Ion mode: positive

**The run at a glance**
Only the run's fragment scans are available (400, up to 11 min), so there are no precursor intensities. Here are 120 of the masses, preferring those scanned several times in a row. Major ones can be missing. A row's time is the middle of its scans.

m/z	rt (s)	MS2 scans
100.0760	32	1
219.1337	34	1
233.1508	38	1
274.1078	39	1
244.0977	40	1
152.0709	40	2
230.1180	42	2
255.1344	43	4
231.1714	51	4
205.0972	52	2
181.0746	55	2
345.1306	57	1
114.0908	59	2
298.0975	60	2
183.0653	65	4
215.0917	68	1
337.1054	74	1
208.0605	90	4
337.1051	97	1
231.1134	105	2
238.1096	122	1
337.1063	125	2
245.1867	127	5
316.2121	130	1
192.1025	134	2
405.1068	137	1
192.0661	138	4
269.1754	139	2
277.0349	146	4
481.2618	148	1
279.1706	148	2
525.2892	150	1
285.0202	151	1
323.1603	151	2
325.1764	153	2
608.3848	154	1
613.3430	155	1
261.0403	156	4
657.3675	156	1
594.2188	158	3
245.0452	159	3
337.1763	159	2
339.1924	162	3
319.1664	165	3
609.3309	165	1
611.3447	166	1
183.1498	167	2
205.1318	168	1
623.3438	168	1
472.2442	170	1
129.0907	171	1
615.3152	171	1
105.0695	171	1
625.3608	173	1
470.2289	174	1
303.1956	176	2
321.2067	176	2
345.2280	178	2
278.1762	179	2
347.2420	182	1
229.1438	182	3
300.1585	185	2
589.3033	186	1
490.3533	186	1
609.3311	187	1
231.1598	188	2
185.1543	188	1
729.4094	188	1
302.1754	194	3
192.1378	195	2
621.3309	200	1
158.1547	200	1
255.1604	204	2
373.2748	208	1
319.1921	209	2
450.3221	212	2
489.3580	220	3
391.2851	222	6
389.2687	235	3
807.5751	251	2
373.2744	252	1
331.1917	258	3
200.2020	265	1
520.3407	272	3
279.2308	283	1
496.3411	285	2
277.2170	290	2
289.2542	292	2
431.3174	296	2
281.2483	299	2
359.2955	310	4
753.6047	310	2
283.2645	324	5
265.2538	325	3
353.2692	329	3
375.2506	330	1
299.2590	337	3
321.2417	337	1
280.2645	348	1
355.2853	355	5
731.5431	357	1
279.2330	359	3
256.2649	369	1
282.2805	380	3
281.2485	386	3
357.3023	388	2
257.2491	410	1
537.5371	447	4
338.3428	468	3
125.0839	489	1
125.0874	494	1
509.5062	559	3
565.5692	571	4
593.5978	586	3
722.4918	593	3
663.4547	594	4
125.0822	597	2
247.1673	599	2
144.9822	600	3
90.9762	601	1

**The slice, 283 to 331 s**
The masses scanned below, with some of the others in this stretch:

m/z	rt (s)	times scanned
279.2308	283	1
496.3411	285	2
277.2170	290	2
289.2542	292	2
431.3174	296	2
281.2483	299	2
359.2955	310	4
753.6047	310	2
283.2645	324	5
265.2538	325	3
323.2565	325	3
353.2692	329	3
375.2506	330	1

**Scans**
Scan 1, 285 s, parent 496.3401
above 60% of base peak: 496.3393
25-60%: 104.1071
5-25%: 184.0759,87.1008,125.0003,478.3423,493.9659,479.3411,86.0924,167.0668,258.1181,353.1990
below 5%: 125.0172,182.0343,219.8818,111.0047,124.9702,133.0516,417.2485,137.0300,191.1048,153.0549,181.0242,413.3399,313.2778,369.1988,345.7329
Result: Ion formula C24H51NO7P+; adduct and structure open.

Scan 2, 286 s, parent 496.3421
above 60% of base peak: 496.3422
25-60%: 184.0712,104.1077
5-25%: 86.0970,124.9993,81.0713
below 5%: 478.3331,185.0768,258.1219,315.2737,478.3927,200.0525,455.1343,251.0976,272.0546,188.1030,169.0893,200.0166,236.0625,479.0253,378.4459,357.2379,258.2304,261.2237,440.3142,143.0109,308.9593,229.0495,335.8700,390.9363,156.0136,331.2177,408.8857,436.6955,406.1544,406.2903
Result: Ion formula C24H51NO7P+; adduct and structure open. A better scan would help confirm this.

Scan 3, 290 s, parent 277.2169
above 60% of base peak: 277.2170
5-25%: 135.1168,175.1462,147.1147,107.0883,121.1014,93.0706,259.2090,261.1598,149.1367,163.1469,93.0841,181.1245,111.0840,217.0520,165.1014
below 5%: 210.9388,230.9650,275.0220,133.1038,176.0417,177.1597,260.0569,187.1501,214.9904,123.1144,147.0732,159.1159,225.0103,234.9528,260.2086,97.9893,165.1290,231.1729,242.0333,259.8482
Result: Ion formula C18H29O2+; adduct and structure open.

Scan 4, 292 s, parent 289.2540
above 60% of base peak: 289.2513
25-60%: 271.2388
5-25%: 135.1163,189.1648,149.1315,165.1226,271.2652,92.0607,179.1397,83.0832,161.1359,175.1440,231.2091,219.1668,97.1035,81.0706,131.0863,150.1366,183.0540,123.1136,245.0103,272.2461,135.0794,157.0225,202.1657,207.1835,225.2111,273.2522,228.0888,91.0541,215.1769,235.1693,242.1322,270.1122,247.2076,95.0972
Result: Tentative composition C20H33O+.

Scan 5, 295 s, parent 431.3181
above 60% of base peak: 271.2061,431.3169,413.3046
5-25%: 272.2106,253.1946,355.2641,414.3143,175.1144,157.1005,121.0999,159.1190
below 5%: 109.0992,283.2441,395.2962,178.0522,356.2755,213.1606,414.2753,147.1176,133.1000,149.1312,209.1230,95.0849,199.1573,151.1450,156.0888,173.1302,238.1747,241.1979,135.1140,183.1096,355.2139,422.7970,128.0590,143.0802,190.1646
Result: Likely formula C27H42O4 ([M+H]+, ion C27H43O4+). Estimated probability 0.94. Likely class: Steroids and steroid derivatives.
Assigned peaks:
  157.1005 C12H13+
  253.1946 C19H25+
  271.2061 C19H27O+
  355.2641 C24H35O2+ loss of C3H8O2
  395.2962 C27H39O2+ loss of 2 H2O
  413.3046 C27H41O3+ loss of H2O
  414.3143 C27H42O3+•
  431.3169 precursor

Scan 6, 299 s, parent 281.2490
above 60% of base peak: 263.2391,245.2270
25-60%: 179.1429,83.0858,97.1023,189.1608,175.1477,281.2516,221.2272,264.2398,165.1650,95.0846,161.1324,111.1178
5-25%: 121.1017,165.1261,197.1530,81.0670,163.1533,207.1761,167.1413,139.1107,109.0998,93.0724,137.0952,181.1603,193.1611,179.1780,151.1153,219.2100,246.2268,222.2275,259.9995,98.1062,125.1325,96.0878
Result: Ion formula C18H33O2+; adduct and structure open. A better scan would help confirm this.

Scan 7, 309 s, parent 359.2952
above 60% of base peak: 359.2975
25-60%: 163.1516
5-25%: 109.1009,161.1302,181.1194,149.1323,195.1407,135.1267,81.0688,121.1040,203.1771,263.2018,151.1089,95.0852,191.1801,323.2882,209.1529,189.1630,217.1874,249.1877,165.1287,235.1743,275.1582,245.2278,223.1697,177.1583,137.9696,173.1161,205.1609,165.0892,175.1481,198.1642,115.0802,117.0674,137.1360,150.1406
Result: Low-mass fragments fit 149.1323 C11H17+, 109.1009 C8H13+, 95.0852 C7H11+.

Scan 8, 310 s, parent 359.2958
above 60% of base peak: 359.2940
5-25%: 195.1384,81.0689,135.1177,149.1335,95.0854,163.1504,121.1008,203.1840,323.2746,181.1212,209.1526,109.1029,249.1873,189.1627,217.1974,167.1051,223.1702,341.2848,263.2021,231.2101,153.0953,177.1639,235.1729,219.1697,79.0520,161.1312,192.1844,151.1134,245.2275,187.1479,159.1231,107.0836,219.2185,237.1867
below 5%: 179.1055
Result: Ion formula C24H39O2+; adduct and structure open. Estimated probability 1.00. Likely class: Steroids and steroid derivatives.
Assigned peaks:
  81.0689 C6H9+
  95.0854 C7H11+
  121.1008 C9H13+
  135.1177 C10H15+
  161.1312 C12H17+
  177.1639 C13H21+
  179.1055 C11H15O2+
  181.1212 C11H17O2+
  187.1479 C14H19+
  189.1627 C14H21+
  195.1384 C12H19O2+
  209.1526 C13H21O2+
  223.1702 C14H23O2+
  231.2101 C17H27+
  245.2275 C18H29+
  263.2021 C17H27O2+ loss of C7H12
  323.2746 C24H35+ loss of 2 H2O
  341.2848 C24H37O+ loss of H2O
  359.2940 precursor

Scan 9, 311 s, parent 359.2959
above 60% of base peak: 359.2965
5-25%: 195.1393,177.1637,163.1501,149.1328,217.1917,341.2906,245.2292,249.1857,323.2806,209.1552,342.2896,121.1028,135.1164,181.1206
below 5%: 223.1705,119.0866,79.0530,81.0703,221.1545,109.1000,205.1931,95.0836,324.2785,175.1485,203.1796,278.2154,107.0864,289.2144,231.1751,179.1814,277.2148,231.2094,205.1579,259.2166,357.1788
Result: Ion formula C24H39O2+; adduct and structure open. A better scan would help confirm this.

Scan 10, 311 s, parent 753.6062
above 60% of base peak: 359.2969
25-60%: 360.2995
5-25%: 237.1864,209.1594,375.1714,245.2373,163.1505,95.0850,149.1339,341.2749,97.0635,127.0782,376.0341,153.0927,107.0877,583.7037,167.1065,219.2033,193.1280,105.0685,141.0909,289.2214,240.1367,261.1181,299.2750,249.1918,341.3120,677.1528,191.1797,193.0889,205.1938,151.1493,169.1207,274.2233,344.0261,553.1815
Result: Ion formula C48H81O6+; adduct and structure open. A better scan would help confirm this.

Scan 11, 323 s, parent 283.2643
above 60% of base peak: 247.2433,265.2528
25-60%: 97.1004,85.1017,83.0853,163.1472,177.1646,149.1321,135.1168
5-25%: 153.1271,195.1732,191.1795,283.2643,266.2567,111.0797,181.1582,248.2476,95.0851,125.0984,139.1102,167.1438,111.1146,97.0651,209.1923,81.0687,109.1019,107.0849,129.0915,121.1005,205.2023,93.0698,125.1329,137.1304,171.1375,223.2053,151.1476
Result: Ion formula C18H35O2+; adduct and structure open. Estimated probability 1.00.
Assigned peaks:
  81.0687 C6H9+
  83.0853 C6H11+
  85.1017 C6H13+
  93.0698 C7H9+
  95.0851 C7H11+
  97.0651 C6H9O+
  97.1004 C7H13+
  107.0849 C8H11+
  109.1019 C8H13+
  111.0797 C7H11O+
  121.1005 C9H13+
  125.1329 C9H17+
  129.0915 C7H13O2+
  135.1168 C10H15+
  149.1321 C11H17+
  151.1476 C11H19+
  153.1271 C10H17O+
  167.1438 C11H19O+
  171.1375 C10H19O2+
  181.1582 C12H21O+
  195.1732 C13H23O+ loss of C5H12O
  223.2053 C15H27O+ loss of C3H8O
  247.2433 C18H31+ loss of 2 H2O
  265.2528 C18H33O+ loss of H2O
  283.2643 precursor

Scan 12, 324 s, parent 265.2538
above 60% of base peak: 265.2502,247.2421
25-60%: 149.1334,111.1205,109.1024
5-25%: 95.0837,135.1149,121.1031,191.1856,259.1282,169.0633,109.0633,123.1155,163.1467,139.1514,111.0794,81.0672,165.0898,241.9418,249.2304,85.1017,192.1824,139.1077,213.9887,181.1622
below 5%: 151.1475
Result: Ion formula C18H33O+; adduct and structure open. A better scan would help confirm this.

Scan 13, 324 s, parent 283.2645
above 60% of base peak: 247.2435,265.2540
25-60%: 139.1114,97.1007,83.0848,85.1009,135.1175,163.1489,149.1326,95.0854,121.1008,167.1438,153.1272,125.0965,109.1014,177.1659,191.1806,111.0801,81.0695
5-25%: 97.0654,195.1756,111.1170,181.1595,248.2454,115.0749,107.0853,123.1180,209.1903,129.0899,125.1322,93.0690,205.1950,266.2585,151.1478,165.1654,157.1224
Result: Ion formula C18H35O2+; adduct and structure open. Estimated probability 1.00.
Assigned peaks:
  81.0695 C6H9+
  83.0848 C6H11+
  85.1009 C6H13+
  93.0690 C7H9+
  95.0854 C7H11+
  97.0654 C6H9O+
  97.1007 C7H13+
  107.0853 C8H11+
  109.1014 C8H13+
  111.0801 C7H11O+
  111.1170 C8H15+
  115.0749 C6H11O2+
  121.1008 C9H13+
  125.0965 C8H13O+
  125.1322 C9H17+
  129.0899 C7H13O2+
  135.1175 C10H15+
  139.1114 C9H15O+
  149.1326 C11H17+
  151.1478 C11H19+
  153.1272 C10H17O+
  157.1224 C9H17O2+
  167.1438 C11H19O+
  181.1595 C12H21O+
  205.1950 C15H25+
  209.1903 C14H25O+ loss of C4H10O
  247.2435 C18H31+ loss of 2 H2O
  265.2540 C18H33O+ loss of H2O

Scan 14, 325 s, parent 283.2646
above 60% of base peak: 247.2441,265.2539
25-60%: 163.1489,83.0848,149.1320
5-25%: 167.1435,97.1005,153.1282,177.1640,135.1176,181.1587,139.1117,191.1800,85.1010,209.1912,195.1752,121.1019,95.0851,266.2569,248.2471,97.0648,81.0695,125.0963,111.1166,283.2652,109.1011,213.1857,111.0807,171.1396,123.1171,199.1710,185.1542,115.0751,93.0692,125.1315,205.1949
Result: Ion formula C18H35O2+; adduct and structure open. A better scan would help confirm this. Estimated probability 0.94.
Assigned peaks:
  81.0695 C6H9+
  83.0848 C6H11+
  85.1010 C6H13+
  93.0692 C7H9+
  95.0851 C7H11+
  97.0648 C6H9O+
  97.1005 C7H13+
  109.1011 C8H13+
  111.0807 C7H11O+
  111.1166 C8H15+
  115.0751 C6H11O2+
  121.1019 C9H13+
  123.1171 C9H15+
  125.0963 C8H13O+
  125.1315 C9H17+
  135.1176 C10H15+
  139.1117 C9H15O+
  149.1320 C11H17+
  153.1282 C10H17O+
  167.1435 C11H19O+
  181.1587 C12H21O+
  185.1542 C11H21O2+ loss of C7H14
  195.1752 C13H23O+ loss of C5H12O
  205.1949 C15H25+
  209.1912 C14H25O+ loss of C4H10O
  213.1857 C13H25O2+ loss of C5H10
  265.2539 C18H33O+ loss of H2O
  283.2652 precursor

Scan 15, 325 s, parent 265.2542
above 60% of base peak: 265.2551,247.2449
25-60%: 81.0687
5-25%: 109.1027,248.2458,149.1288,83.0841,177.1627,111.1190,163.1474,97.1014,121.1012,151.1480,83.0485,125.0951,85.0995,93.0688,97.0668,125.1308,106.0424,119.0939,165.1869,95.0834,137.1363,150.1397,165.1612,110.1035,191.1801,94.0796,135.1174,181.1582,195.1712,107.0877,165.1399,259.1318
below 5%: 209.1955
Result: Low-mass fragments fit 151.1480 C11H19+, 135.1174 C10H15+, 121.1012 C9H13+, 97.1014 C7H13+.

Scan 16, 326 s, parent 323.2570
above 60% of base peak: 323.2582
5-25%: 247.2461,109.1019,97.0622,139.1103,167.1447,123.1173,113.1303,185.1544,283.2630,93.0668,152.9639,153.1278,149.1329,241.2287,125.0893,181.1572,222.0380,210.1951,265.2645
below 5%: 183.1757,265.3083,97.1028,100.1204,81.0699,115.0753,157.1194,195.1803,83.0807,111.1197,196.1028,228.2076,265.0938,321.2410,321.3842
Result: Tentative composition C20H35O3+. A better scan would help confirm this.

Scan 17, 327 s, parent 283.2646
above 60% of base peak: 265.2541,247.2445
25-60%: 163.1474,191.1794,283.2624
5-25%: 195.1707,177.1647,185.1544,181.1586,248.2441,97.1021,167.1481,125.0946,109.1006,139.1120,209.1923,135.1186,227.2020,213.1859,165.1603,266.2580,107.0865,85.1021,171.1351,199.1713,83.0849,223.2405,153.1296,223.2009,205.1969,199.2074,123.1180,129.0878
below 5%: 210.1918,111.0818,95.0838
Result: Ion formula C18H35O2+; adduct and structure open. A better scan would help confirm this.

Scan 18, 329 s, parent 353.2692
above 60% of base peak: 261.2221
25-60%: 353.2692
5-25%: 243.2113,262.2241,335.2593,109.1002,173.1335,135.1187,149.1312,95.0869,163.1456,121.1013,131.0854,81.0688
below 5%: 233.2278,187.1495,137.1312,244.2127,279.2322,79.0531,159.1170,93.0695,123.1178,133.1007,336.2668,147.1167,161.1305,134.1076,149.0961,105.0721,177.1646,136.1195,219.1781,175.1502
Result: A weak lead: MG 18:3, C21H36O4, [M+H]+. Estimated probability 0.52.
Assigned peaks:
  79.0531 C6H7+
  81.0688 C6H9+
  109.1002 C8H13+
  121.1013 C9H13+
  131.0854 C10H11+
  137.1312 C10H17+
  149.1312 C11H17+
  173.1335 C13H17+
  233.2278 C17H29+
  243.2113 C18H27+
  261.2221 C18H29O+ loss of C3H8O3
  279.2322 C18H31O2+ loss of C3H6O2
  335.2593 C21H35O3+ loss of H2O
  353.2692 precursor

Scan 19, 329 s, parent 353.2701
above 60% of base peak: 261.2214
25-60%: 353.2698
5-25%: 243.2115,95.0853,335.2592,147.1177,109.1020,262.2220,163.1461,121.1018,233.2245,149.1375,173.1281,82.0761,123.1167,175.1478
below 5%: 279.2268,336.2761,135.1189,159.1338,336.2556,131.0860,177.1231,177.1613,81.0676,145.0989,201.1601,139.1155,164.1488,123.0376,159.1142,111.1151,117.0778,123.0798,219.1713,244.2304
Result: A weak lead: MG 18:3, C21H36O4, [M+H]+. Estimated probability 0.54.
Assigned peaks:
  95.0853 C7H11+
  109.1020 C8H13+
  121.1018 C9H13+
  123.1167 C9H15+
  131.0860 C10H11+
  147.1177 C11H15+
  175.1478 C13H19+
  233.2245 C17H29+
  243.2115 C18H27+
  261.2214 C18H29O+ loss of C3H8O3
  335.2592 C21H35O3+ loss of H2O
  353.2698 precursor

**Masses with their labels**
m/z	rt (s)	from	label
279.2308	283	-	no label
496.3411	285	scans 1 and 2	probably C24H51NO7P+
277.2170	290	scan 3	probably C18H29O2+
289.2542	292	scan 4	tentatively C20H33O+
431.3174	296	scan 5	probably C27H42O4 [M+H]+
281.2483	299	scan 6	probably C18H33O2+
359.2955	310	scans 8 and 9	C24H39O2+
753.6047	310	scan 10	probably C48H81O6+
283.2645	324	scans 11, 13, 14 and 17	C18H35O2+
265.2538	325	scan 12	probably C18H33O+
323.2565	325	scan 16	tentatively C20H35O3+
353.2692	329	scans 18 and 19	tentatively MG 18:3, C21H36O4 [M+H]+
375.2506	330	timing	probably [M+Na]+ of the molecule that gives 353.2692 (tentatively MG 18:3)

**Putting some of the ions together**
- At 329 s, 2 masses probably come from one molecule, tentatively MG 18:3 (C21H36O4): 353.2692 [M+H]+ and 375.2506 [M+Na]+.